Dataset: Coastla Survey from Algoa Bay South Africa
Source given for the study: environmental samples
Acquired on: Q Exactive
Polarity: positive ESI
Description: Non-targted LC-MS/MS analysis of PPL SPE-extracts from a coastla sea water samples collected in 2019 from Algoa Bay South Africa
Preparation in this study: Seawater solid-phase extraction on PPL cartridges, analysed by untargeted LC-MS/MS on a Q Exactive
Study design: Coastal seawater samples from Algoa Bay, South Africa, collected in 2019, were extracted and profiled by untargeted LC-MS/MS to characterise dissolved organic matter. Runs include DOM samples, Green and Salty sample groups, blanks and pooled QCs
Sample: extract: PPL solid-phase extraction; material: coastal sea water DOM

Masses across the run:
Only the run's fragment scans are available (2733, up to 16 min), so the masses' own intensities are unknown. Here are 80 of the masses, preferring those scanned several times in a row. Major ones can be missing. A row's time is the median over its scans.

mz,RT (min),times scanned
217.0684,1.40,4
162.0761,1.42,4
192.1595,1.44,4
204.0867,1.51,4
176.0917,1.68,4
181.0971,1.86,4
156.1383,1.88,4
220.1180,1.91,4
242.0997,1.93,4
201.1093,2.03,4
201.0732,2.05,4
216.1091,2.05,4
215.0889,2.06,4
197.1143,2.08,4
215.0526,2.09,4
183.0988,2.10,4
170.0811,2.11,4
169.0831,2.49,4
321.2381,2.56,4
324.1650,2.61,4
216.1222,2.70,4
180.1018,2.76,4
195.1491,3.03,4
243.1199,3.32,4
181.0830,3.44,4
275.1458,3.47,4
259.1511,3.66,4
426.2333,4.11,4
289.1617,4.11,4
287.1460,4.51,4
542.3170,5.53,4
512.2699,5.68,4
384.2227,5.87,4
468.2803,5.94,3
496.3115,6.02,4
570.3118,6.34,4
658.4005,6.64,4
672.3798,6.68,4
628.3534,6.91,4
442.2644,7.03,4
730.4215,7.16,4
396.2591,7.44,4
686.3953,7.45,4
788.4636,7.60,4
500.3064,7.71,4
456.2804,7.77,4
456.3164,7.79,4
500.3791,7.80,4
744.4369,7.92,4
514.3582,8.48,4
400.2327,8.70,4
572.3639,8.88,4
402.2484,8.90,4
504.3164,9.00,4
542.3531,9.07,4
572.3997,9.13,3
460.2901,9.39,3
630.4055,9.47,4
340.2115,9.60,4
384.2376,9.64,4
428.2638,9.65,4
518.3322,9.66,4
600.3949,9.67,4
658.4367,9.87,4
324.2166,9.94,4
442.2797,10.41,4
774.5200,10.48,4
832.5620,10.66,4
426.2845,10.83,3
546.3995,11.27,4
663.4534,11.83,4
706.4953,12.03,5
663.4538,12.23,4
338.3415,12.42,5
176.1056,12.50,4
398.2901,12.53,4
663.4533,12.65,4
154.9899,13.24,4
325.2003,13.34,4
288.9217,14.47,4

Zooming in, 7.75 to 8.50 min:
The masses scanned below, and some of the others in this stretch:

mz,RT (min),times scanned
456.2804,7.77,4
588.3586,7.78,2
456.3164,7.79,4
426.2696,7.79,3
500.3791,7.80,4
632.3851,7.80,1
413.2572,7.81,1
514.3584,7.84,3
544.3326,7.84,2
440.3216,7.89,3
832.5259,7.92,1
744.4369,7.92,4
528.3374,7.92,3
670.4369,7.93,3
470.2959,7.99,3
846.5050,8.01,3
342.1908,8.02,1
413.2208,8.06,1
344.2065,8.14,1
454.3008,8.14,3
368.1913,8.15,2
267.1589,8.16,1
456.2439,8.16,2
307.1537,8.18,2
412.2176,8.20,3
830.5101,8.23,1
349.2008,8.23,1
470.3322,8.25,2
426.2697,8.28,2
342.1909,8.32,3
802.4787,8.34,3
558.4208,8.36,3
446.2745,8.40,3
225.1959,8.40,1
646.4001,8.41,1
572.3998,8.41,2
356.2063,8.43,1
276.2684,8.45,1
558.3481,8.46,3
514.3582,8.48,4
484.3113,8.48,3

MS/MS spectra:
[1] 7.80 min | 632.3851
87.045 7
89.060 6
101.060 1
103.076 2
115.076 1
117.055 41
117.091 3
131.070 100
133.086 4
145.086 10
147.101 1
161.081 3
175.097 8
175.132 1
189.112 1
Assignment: Candidate ion formulas, none certain: C28H58NO14+ 0.60. Top candidate: [M+NH4]+ of C28H54O14. If C28H58NO14+: assigned product ions: 175.097 C8H15O4+, 145.086 C7H13O3+, 133.086 C6H13O3+, 131.070 C6H11O3+, 117.055 C5H9O3+, 89.060 C4H9O2+, 87.045 C4H7O2+. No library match.

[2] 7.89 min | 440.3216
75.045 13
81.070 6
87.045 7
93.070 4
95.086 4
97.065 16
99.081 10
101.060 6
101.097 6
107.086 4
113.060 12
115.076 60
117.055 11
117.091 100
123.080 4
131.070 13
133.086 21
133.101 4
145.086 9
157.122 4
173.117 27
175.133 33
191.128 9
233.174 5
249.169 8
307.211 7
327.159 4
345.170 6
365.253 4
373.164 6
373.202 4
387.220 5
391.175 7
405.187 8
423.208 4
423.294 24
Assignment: Ion C21H46NO8+, likely [M+NH4]+ of C21H42O8; structure open. Confidence 0.88.
Annotated peaks: 75.045 = C3H7O2+; 81.070 = C6H9+; 87.045 = C4H7O2+; 97.065 = C6H9O+; 99.081 = C6H11O+; 101.060 = C5H9O2+; 101.097 = C6H13O+; 107.086 = C8H11+; 113.060 = C6H9O2+; 115.076 = C6H11O2+; 117.055 = C5H9O3+; 117.091 = C6H13O2+; 131.070 = C6H11O3+; 133.086 = C6H13O3+; 145.086 = C7H13O3+; 157.122 = C9H17O2+; 173.117 = C9H17O3+; 175.133 = C9H19O3+; 191.128 = C9H19O4+; 233.174 = C12H25O4+; 249.169 = C12H25O5+; 307.211 = C15H31O6+; 423.294 = C21H43O8+ (loss of NH3)

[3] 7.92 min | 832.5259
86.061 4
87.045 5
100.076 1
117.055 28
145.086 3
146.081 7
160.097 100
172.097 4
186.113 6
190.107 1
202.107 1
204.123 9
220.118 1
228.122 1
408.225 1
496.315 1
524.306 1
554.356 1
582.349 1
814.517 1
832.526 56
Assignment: By mass alone: 160.097 C7H14NO3+, 146.081 C6H12NO3+, 117.055 C5H9O3+. Formula: undetermined. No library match.

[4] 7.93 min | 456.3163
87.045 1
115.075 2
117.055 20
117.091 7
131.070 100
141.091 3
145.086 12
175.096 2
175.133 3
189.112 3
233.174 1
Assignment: Ion C21H46NO9+, likely [M+NH4]+ of C21H42O9; structure open. Confidence 0.98.
Annotated peaks: 117.055 = C5H9O3+; 117.091 = C6H13O2+; 131.070 = C6H11O3+; 145.086 = C7H13O3+

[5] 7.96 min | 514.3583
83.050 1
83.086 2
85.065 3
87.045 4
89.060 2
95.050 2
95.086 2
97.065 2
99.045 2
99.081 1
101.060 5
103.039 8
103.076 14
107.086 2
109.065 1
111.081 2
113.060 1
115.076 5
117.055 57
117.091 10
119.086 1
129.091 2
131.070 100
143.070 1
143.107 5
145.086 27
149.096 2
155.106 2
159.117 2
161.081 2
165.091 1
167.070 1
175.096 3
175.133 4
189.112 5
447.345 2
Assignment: Ion C24H52NO10+, likely [M+NH4]+ of C24H48O10; structure open. Confidence 0.90. Class: Organooxygen compounds.
Annotated peaks: 101.060 = C5H9O2+; 103.039 = C4H7O3+; 103.076 = C5H11O2+; 115.076 = C6H11O2+; 117.055 = C5H9O3+; 117.091 = C6H13O2+; 131.070 = C6H11O3+; 143.107 = C8H15O2+; 145.086 = C7H13O3+; 189.112 = C9H17O4+
Chance of each structure for C24H48O10 [M+NH4]+: CC(O)COC(C)COC(C)COC(C)COC(C)COC(C)COC(C)COC(C)C(=O)O (in silico) 0.13; CC(O)COC(C)COC(C)COC(C)COC(C)COC(C)COC(C)COCCC(=O)O 0.10; CC(O)COC(C)COC(C)COC(C)C(=O)OC(C)COC(C)COC(C)COC(C)CO 0.04; something else 0.73

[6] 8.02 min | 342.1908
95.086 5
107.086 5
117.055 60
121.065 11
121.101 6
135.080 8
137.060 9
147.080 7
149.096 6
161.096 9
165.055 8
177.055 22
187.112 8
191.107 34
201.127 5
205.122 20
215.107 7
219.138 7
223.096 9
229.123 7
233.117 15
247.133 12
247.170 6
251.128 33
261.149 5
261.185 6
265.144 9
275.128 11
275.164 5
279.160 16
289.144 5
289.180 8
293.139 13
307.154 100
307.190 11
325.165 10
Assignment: Ion C17H28NO6+, likely [M+NH4]+ of C17H24O6; structure open. Confidence 0.98.
Annotated peaks: 95.086 = C7H11+; 107.086 = C8H11+; 117.055 = C5H9O3+; 121.065 = C8H9O+; 121.101 = C9H13+; 135.080 = C9H11O+; 137.060 = C8H9O2+; 147.080 = C10H11O+; 149.096 = C10H13O+; 161.096 = C11H13O+; 165.055 = C9H9O3+; 177.055 = C10H9O3+; 187.112 = C13H15O+; 191.107 = C12H15O2+; 201.127 = C14H17O+; 205.122 = C13H17O2+; 215.107 = C14H15O2+; 219.138 = C14H19O2+; 223.096 = C12H15O4+; 229.123 = C15H17O2+; 233.117 = C14H17O3+; 247.133 = C15H19O3+; 247.170 = C16H23O2+ (loss of CH5NO4); 251.128 = C14H19O4+ (loss of C3H9NO2); 261.149 = C16H21O3+; 265.144 = C15H21O4+ (loss of C2H7NO2); 275.128 = C16H19O4+; 279.160 = C16H23O4+ (loss of CH5NO2); 289.144 = C17H21O4+ (loss of 2 H2O + NH3); 293.139 = C16H21O5+; 307.154 = C17H23O5+ (loss of H2O + NH3); 325.165 = C17H25O6+ (loss of NH3)

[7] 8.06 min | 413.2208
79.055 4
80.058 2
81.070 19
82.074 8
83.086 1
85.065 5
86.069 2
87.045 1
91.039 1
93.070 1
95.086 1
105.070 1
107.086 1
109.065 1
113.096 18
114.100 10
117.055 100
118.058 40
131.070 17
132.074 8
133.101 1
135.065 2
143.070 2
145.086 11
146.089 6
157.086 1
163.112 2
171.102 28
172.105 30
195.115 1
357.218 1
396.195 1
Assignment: Ion C17H34NO10+, likely [M+NH4]+ of C17H30O10; structure open. What was isolated is the M+1 isotope of that ion. Confidence 0.80.

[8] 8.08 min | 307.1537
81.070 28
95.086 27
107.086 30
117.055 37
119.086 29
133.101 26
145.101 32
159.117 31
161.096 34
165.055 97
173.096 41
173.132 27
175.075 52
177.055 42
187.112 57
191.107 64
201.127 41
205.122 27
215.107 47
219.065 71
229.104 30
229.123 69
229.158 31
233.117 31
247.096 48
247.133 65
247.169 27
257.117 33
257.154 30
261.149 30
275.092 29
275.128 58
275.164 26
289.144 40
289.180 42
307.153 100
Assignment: The ion is C17H23O5+. Confidence 1.00.
Annotated peaks: 81.070 = C6H9+; 95.086 = C7H11+; 107.086 = C8H11+; 117.055 = C5H9O3+; 119.086 = C9H11+; 133.101 = C10H13+; 145.101 = C11H13+; 159.117 = C12H15+; 161.096 = C11H13O+; 165.055 = C9H9O3+; 173.096 = C12H13O+; 173.132 = C13H17+; 175.075 = C11H11O2+; 177.055 = C10H9O3+; 187.112 = C13H15O+; 191.107 = C12H15O2+; 201.127 = C14H17O+; 205.122 = C13H17O2+; 215.107 = C14H15O2+ (loss of C3H8O3); 219.065 = C12H11O4+ (loss of C5H12O); 229.123 = C15H17O2+ (loss of C2H6O3); 233.117 = C14H17O3+ (loss of C3H6O2); 247.096 = C14H15O4+ (loss of C3H8O); 247.133 = C15H19O3+ (loss of C2H4O2); 257.117 = C16H17O3+; 261.149 = C16H21O3+ (loss of CH2O2); 275.128 = C16H19O4+ (loss of CH4O); 289.144 = C17H21O4+ (loss of H2O); 307.153 = precursor

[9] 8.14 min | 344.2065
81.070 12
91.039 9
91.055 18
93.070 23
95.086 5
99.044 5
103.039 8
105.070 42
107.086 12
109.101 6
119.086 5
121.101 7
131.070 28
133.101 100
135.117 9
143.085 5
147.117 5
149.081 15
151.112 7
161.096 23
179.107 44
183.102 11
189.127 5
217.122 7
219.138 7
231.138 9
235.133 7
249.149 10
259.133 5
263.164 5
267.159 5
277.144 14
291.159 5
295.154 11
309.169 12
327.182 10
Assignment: Ion C17H30NO6+, likely [M+NH4]+ of C17H26O6; structure open. Confidence 0.99.
Annotated peaks: 81.070 = C6H9+; 91.039 = C3H7O3+; 91.055 = C7H7+; 93.070 = C7H9+; 95.086 = C7H11+; 99.044 = C5H7O2+; 103.039 = C4H7O3+; 105.070 = C8H9+; 107.086 = C8H11+; 109.101 = C8H13+; 119.086 = C9H11+; 121.101 = C9H13+; 131.070 = C6H11O3+; 133.101 = C10H13+; 135.117 = C10H15+; 143.085 = C11H11+; 147.117 = C11H15+; 149.081 = C6H13O4+; 151.112 = C10H15O+; 161.096 = C11H13O+; 179.107 = C11H15O2+; 183.102 = C10H15O3+; 189.127 = C13H17O+; 217.122 = C14H17O2+; 219.138 = C14H19O2+; 231.138 = C15H19O2+; 235.133 = C14H19O3+; 249.149 = C15H21O3+; 259.133 = C16H19O3+; 263.164 = C16H23O3+; 267.159 = C15H23O4+ (loss of C2H7NO2); 277.144 = C16H21O4+; 291.159 = C17H23O4+ (loss of 2 H2O + NH3); 295.154 = C16H23O5+

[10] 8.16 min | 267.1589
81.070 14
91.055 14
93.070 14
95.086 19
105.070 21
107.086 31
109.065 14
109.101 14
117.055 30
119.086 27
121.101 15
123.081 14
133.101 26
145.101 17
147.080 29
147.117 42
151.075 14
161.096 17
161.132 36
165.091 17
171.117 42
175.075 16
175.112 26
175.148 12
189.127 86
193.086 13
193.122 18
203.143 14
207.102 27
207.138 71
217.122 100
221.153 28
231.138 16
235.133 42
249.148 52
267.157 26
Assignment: The ion is C15H23O4+. Confidence 1.00.
Annotated peaks: 81.070 = C6H9+; 91.055 = C7H7+; 93.070 = C7H9+; 95.086 = C7H11+; 105.070 = C8H9+; 107.086 = C8H11+; 109.065 = C7H9O+; 109.101 = C8H13+; 117.055 = C5H9O3+; 119.086 = C9H11+; 121.101 = C9H13+; 123.081 = C8H11O+; 133.101 = C10H13+; 145.101 = C11H13+; 147.080 = C10H11O+; 147.117 = C11H15+; 151.075 = C9H11O2+; 161.096 = C11H13O+; 161.132 = C12H17+; 165.091 = C10H13O2+; 171.117 = C13H15+; 175.112 = C12H15O+ (loss of C3H8O3); 175.148 = C13H19+ (loss of C2H4O4); 189.127 = C13H17O+ (loss of C2H6O3); 193.086 = C11H13O3+ (loss of C4H10O); 193.122 = C12H17O2+ (loss of C3H6O2); 203.143 = C14H19O+ (loss of CH2O2 + H2O); 207.102 = C12H15O3+ (loss of C3H8O); 207.138 = C13H19O2+ (loss of C2H4O2); 217.122 = C14H17O2+; 221.153 = C14H21O2+ (loss of CH2O2); 231.138 = C15H19O2+ (loss of 2 H2O); 235.133 = C14H19O3+ (loss of CH4O); 249.148 = C15H21O3+ (loss of H2O); 267.157 = precursor

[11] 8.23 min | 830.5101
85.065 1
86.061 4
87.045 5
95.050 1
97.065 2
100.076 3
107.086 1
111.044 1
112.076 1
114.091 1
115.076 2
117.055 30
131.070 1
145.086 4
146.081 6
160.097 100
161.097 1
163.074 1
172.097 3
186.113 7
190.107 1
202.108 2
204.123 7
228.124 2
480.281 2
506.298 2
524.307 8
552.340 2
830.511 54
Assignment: By mass alone: 160.097 C7H14NO3+, 146.081 C6H12NO3+, 117.055 C5H9O3+. Formula: undetermined. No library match.

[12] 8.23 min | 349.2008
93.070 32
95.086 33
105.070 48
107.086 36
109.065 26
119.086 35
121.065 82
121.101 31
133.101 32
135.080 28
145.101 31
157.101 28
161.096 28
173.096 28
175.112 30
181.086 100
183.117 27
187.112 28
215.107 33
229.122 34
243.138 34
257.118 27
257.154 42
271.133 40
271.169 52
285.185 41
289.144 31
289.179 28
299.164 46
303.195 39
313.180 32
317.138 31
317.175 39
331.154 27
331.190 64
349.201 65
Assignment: Ion C20H29O5+, likely [M+H]+ of C20H28O5; structure open. Confidence 0.79.
Annotated peaks: 93.070 = C7H9+; 95.086 = C7H11+; 105.070 = C8H9+; 107.086 = C8H11+; 109.065 = C7H9O+; 119.086 = C9H11+; 121.065 = C8H9O+; 121.101 = C9H13+; 133.101 = C10H13+; 135.080 = C9H11O+; 145.101 = C11H13+; 157.101 = C12H13+; 161.096 = C11H13O+; 173.096 = C12H13O+; 175.112 = C12H15O+; 181.086 = C10H13O3+; 183.117 = C14H15+; 187.112 = C13H15O+; 215.107 = C14H15O2+; 229.122 = C15H17O2+; 243.138 = C16H19O2+; 257.154 = C17H21O2+ (loss of C3H8O3); 271.133 = C17H19O3+; 271.169 = C18H23O2+ (loss of C2H6O3); 285.185 = C19H25O2+ (loss of CH2O2 + H2O); 289.144 = C17H21O4+ (loss of C3H8O); 289.179 = C18H25O3+ (loss of C2H4O2); 299.164 = C19H23O3+; 303.195 = C19H27O3+ (loss of CH2O2); 313.180 = C20H25O3+ (loss of 2 H2O); 317.175 = C19H25O4+ (loss of CH4O); 331.190 = C20H27O4+ (loss of H2O); 349.201 = precursor

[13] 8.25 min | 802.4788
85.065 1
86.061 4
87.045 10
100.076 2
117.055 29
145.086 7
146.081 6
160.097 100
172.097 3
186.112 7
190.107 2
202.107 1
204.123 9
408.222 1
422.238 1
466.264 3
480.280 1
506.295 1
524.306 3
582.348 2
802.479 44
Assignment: By mass alone: 160.097 C7H14NO3+, 146.081 C6H12NO3+, 145.086 C7H13O3+, 117.055 C5H9O3+. Formula: undetermined. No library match.

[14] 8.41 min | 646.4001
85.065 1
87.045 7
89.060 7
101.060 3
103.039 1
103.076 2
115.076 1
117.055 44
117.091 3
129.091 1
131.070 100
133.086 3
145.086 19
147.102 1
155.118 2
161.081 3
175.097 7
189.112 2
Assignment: Ion C29H60NO14+, likely [M+NH4]+ of C29H56O14; structure open. Confidence 0.99. Class: Carboxylic acids and derivatives.
Annotated peaks: 87.045 = C4H7O2+; 89.060 = C4H9O2+; 117.055 = C5H9O3+; 131.070 = C6H11O3+; 145.086 = C7H13O3+; 175.097 = C8H15O4+
Chance of each structure for C29H56O14 [M+NH4]+: CCOC(=O)CCOCCOCCOCCOCCOCCOCCOCCOCCOCCOCC(=O)OC(C)(C)C 0.08; COC(=O)CCOCCOCCOCCOCCOCCOCCOCCOCCOCCOCCC(=O)OC(C)(C)C 0.04; something else 0.88

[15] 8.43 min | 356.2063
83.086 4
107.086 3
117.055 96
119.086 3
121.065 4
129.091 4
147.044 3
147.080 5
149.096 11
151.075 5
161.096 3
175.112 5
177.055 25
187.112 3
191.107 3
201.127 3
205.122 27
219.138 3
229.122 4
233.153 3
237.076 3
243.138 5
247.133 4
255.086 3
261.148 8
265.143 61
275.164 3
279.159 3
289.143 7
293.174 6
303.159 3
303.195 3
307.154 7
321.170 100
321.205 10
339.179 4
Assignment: The ion is C18H30NO6+. Confidence 0.95.
Annotated peaks: 83.086 = C6H11+; 117.055 = C5H9O3+; 121.065 = C8H9O+; 147.080 = C10H11O+; 149.096 = C10H13O+; 151.075 = C9H11O2+; 175.112 = C12H15O+; 177.055 = C10H9O3+; 205.122 = C13H17O2+; 243.138 = C16H19O2+; 261.148 = C16H21O3+; 265.143 = C15H21O4+ (loss of C3H9NO2); 289.143 = C17H21O4+; 293.174 = C17H25O4+ (loss of CH5NO2); 307.154 = C17H23O5+; 321.170 = C18H25O5+ (loss of H2O + NH3)

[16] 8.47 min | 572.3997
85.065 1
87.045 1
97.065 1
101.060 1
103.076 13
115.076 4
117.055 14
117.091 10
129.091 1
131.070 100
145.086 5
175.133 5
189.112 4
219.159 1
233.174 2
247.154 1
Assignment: Ion C27H58NO11+, likely [M+NH4]+ of C27H54O11; structure open. Confidence 0.98. Class: Organooxygen compounds.
Annotated peaks: 103.076 = C5H11O2+; 117.055 = C5H9O3+; 117.091 = C6H13O2+; 131.070 = C6H11O3+; 145.086 = C7H13O3+; 175.133 = C9H19O3+
Chance of each structure for C27H54O11 [M+NH4]+: CC(O)COC(C)COC(C)COC(C)COC(C)COC(C)COC(C)COC(C)COC(C)C(=O)O (in silico) 0.21; CC(O)COC(C)COC(C)COC(C)C(=O)OC(C)COC(C)COC(C)COC(C)COC(C)CO 0.06; CC(O)COC(C)COC(C)COC(C)COC(C)COC(C)COC(C)COC(C)COCCC(=O)O 0.04; something else 0.69

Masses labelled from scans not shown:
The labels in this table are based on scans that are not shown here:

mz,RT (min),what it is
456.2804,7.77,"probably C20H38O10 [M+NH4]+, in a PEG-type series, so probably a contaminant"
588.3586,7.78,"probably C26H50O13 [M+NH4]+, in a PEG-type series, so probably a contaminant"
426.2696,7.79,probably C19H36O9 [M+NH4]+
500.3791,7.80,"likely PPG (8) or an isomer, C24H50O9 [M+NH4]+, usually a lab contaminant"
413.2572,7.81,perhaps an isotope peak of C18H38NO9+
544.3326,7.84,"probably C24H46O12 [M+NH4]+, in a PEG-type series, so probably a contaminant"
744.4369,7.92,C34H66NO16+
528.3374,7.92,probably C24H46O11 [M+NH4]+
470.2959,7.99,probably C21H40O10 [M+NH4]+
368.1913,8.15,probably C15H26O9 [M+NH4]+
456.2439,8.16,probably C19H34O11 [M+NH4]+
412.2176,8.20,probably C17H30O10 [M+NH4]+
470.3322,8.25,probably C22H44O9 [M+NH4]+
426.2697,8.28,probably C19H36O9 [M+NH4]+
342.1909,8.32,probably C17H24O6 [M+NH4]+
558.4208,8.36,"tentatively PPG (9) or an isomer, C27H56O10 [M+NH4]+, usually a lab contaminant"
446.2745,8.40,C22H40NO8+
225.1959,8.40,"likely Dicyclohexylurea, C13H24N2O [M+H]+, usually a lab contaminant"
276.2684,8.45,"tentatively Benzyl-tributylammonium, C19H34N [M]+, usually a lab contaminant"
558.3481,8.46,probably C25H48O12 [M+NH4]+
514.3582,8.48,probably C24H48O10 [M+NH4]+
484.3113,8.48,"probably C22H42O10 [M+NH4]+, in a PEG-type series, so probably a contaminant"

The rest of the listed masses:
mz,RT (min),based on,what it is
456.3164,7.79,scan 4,probably C21H42O9 [M+NH4]+
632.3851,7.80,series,"likely a PEG-type polymer or detergent, in a series 44.026 Da apart in neutral mass"
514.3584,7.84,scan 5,probably C24H48O10 [M+NH4]+
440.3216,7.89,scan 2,probably C21H42O8 [M+NH4]+
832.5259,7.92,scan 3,unassigned
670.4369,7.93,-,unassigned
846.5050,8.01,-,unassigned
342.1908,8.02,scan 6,probably C17H24O6 [M+NH4]+
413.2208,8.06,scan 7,perhaps an isotope peak of C17H34NO10+
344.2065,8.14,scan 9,probably C17H26O6 [M+NH4]+
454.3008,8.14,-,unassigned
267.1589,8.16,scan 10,C15H23O4+
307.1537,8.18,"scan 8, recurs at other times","C17H23O5+ (perhaps background, or a peak's tail)"
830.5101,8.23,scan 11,unassigned
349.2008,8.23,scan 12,probably C20H28O5 [M+H]+
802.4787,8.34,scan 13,unassigned
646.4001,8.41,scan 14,probably C29H56O14 [M+NH4]+
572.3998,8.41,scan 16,probably C27H54O11 [M+NH4]+
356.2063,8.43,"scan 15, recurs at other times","C18H30NO6+ (perhaps background, or a peak's tail)"